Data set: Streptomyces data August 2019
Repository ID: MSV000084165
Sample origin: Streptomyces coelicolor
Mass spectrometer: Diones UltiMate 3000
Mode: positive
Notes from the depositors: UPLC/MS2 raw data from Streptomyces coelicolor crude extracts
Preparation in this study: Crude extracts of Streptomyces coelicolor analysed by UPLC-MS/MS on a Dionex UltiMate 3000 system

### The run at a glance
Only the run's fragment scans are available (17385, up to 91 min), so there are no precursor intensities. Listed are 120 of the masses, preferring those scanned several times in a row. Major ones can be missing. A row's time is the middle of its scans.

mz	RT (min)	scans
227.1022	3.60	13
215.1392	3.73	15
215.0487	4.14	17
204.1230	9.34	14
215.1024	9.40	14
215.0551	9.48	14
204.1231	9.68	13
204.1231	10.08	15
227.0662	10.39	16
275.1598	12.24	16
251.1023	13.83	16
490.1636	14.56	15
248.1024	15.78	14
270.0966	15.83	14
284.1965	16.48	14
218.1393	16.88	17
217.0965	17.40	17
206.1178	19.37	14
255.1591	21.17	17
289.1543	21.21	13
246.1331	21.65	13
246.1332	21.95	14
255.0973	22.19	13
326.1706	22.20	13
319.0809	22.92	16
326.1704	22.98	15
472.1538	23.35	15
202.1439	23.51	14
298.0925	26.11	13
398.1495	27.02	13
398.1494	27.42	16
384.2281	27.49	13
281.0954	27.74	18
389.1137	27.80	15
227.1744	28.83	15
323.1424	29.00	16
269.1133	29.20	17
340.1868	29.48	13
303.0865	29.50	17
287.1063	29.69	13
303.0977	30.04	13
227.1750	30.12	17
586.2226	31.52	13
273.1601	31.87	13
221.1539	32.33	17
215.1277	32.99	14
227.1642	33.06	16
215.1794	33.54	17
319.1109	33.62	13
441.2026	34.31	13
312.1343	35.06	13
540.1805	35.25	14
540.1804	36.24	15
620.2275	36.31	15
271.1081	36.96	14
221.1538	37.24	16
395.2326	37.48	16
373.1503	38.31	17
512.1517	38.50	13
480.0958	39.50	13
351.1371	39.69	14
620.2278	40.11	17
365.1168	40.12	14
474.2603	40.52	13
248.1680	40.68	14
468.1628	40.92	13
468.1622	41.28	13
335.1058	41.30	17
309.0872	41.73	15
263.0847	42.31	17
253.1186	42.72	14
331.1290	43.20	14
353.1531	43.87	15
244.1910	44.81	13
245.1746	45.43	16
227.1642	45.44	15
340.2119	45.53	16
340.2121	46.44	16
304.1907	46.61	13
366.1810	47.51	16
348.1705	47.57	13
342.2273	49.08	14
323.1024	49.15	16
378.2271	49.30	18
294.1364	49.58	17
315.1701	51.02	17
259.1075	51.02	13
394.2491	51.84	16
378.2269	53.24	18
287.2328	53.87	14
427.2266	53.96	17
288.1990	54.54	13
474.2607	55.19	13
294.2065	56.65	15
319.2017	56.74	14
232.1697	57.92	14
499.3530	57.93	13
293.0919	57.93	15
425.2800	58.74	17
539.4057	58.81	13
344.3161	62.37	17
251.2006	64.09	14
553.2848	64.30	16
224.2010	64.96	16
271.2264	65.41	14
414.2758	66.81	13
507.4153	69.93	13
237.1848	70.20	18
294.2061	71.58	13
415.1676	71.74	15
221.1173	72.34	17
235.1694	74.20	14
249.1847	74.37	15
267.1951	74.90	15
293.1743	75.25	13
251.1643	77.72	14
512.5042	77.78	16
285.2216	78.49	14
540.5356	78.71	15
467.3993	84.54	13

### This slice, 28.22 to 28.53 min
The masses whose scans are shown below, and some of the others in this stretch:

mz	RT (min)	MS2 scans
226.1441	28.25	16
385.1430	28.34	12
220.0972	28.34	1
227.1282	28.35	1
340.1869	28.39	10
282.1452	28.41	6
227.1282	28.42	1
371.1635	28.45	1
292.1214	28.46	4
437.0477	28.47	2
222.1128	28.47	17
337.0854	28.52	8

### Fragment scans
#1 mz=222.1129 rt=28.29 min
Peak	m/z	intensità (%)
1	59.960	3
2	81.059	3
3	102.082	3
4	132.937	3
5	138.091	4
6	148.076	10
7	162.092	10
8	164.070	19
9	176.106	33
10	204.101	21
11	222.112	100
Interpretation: Likely formula C12H15NO3 ([M+H]+, ion C12H16NO3+). (p = 0.93).
Annotated peaks:
138.091 C8H12NO+
148.076 C9H10NO+
162.092 C10H12NO+
164.070 C9H10NO2+
176.106 C11H14NO+
204.101 C12H14NO2+
222.112 C12H16NO3+ precursor

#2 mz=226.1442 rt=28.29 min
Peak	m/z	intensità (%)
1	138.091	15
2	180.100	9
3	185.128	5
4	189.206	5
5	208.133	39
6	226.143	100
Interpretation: Likely formula C12H19NO3 ([M+H]+, ion C12H20NO3+). (p = 0.76).
Annotated peaks:
138.091 C8H12NO+
180.100 C10H14NO2+
208.133 C12H18NO2+
226.143 C12H20NO3+ precursor

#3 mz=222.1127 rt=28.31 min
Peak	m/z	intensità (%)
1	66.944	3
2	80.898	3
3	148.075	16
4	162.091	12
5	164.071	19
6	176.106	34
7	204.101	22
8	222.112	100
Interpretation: Likely formula C12H15NO3 ([M+H]+, ion C12H16NO3+). (p = 0.93).
Annotated peaks:
148.075 C9H10NO+
162.091 C10H12NO+
164.071 C9H10NO2+
176.106 C11H14NO+
204.101 C12H14NO2+
222.112 C12H16NO3+ precursor

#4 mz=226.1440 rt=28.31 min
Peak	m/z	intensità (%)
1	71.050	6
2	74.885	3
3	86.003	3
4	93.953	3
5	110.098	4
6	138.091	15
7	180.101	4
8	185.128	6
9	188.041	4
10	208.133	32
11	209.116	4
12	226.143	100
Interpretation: Likely formula C12H19NO3 ([M+H]+, ion C12H20NO3+). (p = 0.93).
Annotated peaks:
71.050 C4H7O+
138.091 C8H12NO+
180.101 C10H14NO2+
208.133 C12H18NO2+
209.116 C12H17O3+
226.143 C12H20NO3+ precursor

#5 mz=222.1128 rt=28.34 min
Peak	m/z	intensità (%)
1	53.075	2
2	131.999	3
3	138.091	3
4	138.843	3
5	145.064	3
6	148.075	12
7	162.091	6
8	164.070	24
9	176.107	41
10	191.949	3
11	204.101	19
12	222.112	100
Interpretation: Likely formula C12H15NO3 ([M+H]+, ion C12H16NO3+). (p = 0.96).
Annotated peaks:
138.091 C8H12NO+
145.064 C10H9O+
148.075 C9H10NO+
162.091 C10H12NO+
164.070 C9H10NO2+
176.107 C11H14NO+
204.101 C12H14NO2+
222.112 C12H16NO3+ precursor

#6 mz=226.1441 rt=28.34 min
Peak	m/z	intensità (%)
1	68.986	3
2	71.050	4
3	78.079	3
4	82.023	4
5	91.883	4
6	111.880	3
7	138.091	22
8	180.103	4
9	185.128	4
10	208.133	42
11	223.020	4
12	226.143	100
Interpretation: Likely formula C12H19NO3 ([M+H]+, ion C12H20NO3+). (p = 0.94).
Annotated peaks:
71.050 C4H7O+
138.091 C8H12NO+
180.103 C10H14NO2+
208.133 C12H18NO2+
226.143 C12H20NO3+ precursor

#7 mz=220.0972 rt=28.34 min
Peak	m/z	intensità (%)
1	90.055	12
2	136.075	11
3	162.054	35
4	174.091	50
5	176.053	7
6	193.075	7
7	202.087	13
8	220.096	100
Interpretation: Ion formula C12H14NO3+; adduct and structure open. (p = 1.00).
Annotated peaks:
90.055 C3H8NO2+
136.075 C8H10NO+
162.054 C9H8NO2+
174.091 C11H12NO+
202.087 C12H12NO2+
220.096 C12H14NO3+ precursor

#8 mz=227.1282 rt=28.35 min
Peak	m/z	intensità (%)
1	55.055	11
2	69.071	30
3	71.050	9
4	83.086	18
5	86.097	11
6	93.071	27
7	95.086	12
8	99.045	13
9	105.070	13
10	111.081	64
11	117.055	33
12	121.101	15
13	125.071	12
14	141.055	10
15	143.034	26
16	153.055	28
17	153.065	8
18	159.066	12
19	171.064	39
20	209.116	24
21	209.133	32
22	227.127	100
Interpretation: Ion C12H19O4+; neutral C12H18O4, RDBE 4; structure open.
Annotated peaks:
55.055 C4H7+
69.071 C5H9+
71.050 C4H7O+
83.086 C6H11+
93.071 C7H9+
95.086 C7H11+
99.045 C5H7O2+
105.070 C8H9+
111.081 C7H11O+
117.055 C5H9O3+
121.101 C9H13+
141.055 C7H9O3+
143.034 C6H7O4+
153.055 C8H9O3+
159.066 C7H11O4+
171.064 C8H11O4+
209.116 C12H17O3+
227.127 C12H19O4+ precursor

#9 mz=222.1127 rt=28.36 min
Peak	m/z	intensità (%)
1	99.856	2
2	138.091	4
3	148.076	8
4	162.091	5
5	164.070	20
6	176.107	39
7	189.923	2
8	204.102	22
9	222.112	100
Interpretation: Likely formula C12H15NO3 ([M+H]+, ion C12H16NO3+). (p = 0.94).
Annotated peaks:
138.091 C8H12NO+
148.076 C9H10NO+
162.091 C10H12NO+
164.070 C9H10NO2+
176.107 C11H14NO+
204.102 C12H14NO2+
222.112 C12H16NO3+ precursor

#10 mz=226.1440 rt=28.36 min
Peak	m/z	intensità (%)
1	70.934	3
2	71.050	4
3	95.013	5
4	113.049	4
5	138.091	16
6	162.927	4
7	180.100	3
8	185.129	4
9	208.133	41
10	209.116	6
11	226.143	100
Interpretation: Likely formula C12H19NO3 ([M+H]+, ion C12H20NO3+). (p = 0.94).
Annotated peaks:
71.050 C4H7O+
95.013 C5H3O2+
138.091 C8H12NO+
208.133 C12H18NO2+
209.116 C12H17O3+
226.143 C12H20NO3+ precursor

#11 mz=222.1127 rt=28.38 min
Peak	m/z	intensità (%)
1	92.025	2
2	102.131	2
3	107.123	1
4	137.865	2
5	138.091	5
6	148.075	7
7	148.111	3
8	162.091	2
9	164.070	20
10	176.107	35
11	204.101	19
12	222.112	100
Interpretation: Likely formula C12H15NO3 ([M+H]+, ion C12H16NO3+). (p = 0.97).
Annotated peaks:
138.091 C8H12NO+
148.075 C9H10NO+
148.111 C10H14N+
162.091 C10H12NO+
164.070 C9H10NO2+
176.107 C11H14NO+
204.101 C12H14NO2+
222.112 C12H16NO3+ precursor

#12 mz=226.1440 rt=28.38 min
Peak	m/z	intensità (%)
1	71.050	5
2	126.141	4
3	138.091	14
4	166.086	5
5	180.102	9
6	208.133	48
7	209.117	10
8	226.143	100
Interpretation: Likely formula C12H19NO3 ([M+H]+, ion C12H20NO3+). (p = 0.71).
Annotated peaks:
71.050 C4H7O+
138.091 C8H12NO+
166.086 C9H12NO2+
180.102 C10H14NO2+
208.133 C12H18NO2+
209.117 C12H17O3+
226.143 C12H20NO3+ precursor

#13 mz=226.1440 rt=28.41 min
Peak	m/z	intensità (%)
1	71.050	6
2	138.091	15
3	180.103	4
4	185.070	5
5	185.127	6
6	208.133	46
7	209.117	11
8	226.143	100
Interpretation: Likely formula C12H19NO3 ([M+H]+, ion C12H20NO3+). (p = 0.74).
Annotated peaks:
71.050 C4H7O+
138.091 C8H12NO+
180.103 C10H14NO2+
208.133 C12H18NO2+
209.117 C12H17O3+
226.143 C12H20NO3+ precursor

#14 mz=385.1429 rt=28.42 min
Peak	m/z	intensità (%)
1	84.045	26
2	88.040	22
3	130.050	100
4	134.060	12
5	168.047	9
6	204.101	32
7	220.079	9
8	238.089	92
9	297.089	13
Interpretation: Likely formula C17H24N2O6S ([M+H]+, ion C17H25N2O6S+). (p = 0.84). Class: Carboxylic acids and derivatives.
Annotated peaks:
84.045 C4H6NO+
88.040 C3H6NO2+
130.050 C5H8NO3+
134.060 C8H8NO+
168.047 C8H10NOS+
204.101 C12H14NO2+
220.079 C12H14NOS+
238.089 C12H16NO2S+
297.089 C13H17N2O4S+

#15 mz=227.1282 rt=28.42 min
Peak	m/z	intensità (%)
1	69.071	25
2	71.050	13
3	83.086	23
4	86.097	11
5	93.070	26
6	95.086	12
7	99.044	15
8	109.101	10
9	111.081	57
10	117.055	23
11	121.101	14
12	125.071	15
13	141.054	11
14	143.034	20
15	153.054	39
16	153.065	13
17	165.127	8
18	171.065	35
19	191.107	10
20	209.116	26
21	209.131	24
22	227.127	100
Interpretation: Level 4: C12H18O4 | [M+H]+.
Annotated peaks:
69.071 C5H9+
71.050 C4H7O+
83.086 C6H11+
93.070 C7H9+
95.086 C7H11+
99.044 C5H7O2+
109.101 C8H13+
111.081 C7H11O+
117.055 C5H9O3+
121.101 C9H13+
141.054 C7H9O3+
143.034 C6H7O4+
153.054 C8H9O3+
165.127 C11H17O+
171.065 C8H11O4+
191.107 C12H15O2+
209.116 C12H17O3+
227.127 C12H19O4+ precursor

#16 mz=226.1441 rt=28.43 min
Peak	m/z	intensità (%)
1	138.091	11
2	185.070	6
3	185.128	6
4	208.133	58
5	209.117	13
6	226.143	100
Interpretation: Likely formula C12H19NO3 ([M+H]+, ion C12H20NO3+). (p = 0.74).
Annotated peaks:
138.091 C8H12NO+
208.133 C12H18NO2+
209.117 C12H17O3+
226.143 C12H20NO3+ precursor

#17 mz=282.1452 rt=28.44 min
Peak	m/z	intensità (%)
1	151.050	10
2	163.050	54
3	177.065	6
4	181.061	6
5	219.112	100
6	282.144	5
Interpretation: Likely formula C13H19N3O4 ([M+H]+, ion C13H20N3O4+). (p = 0.78). Class: Carboxylic acids and derivatives.
Annotated peaks:
151.050 C7H7N2O2+
163.050 C8H7N2O2+
177.065 C9H9N2O2+
181.061 C8H9N2O3+
219.112 C12H15N2O2+
282.144 C13H20N3O4+ precursor

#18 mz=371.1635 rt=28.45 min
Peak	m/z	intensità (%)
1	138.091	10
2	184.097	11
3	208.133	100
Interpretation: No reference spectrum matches. Formula candidates: C17H27N2O5S+ 0.21.

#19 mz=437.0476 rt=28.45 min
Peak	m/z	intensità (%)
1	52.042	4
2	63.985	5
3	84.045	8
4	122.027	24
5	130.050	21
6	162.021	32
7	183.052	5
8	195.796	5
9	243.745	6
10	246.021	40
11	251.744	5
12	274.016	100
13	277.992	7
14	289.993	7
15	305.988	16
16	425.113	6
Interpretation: Likely formula C18H16N2O7S2 ([M+H]+, ion C18H17N2O7S2+). (p = 0.87). Class: Carboxylic acids and derivatives.
Annotated peaks:
84.045 C4H6NO+
122.027 C3H8NO2S+
130.050 C5H8NO3+
162.021 C5H8NO3S+
246.021 C12H8NO3S+
274.016 C13H8NO4S+
289.993 C13H8NO3S2+

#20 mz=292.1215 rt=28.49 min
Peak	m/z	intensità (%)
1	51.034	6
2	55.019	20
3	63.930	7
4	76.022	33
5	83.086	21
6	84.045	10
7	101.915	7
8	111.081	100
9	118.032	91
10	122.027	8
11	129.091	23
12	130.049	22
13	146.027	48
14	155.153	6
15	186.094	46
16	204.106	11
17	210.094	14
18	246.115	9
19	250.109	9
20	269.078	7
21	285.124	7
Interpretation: Likely formula C12H21NO5S ([M+H]+, ion C12H22NO5S+). (p = 0.82). Class: Carboxylic acids and derivatives.
Annotated peaks:
55.019 C3H3O+
76.022 C2H6NS+
83.086 C6H11+
84.045 C4H6NO+
111.081 C7H11O+
118.032 C4H8NOS+
122.027 C3H8NO2S+
129.091 C7H13O2+
130.049 C5H8NO3+
146.027 C5H8NO2S+
186.094 C9H16NOS+
204.106 C9H18NO2S+
210.094 C11H16NOS+
246.115 C11H20NO3S+
250.109 C10H20NO4S+

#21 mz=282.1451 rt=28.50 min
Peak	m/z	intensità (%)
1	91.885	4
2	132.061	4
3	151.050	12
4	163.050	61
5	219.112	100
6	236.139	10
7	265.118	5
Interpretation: Likely formula C13H19N3O4 ([M+H]+, ion C13H20N3O4+). (p = 0.77). Class: Carboxylic acids and derivatives.
Annotated peaks:
151.050 C7H7N2O2+
163.050 C8H7N2O2+
219.112 C12H15N2O2+
236.139 C12H18N3O2+
265.118 C13H17N2O4+

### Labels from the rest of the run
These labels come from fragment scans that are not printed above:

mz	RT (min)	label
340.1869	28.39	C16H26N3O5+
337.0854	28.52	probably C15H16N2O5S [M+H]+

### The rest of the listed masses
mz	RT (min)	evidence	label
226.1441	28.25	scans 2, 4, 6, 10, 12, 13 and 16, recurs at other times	probably C12H19NO3 [M+H]+ (perhaps background, or a peak's tail)
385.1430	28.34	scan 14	probably C17H24N2O6S [M+H]+
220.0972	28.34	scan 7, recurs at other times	C12H14NO3+ (perhaps background, or a peak's tail)
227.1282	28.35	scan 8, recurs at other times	C12H19O4+ (perhaps background, or a peak's tail)
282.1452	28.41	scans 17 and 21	probably C13H19N3O4 [M+H]+
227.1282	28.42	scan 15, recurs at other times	probably C12H18O4 [M+H]+ (perhaps background, or a peak's tail)
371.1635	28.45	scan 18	not assigned
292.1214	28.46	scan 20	probably C12H21NO5S [M+H]+
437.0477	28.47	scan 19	probably C18H16N2O7S2 [M+H]+
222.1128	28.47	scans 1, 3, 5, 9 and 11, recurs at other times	probably C12H15NO3 [M+H]+ (perhaps background, or a peak's tail)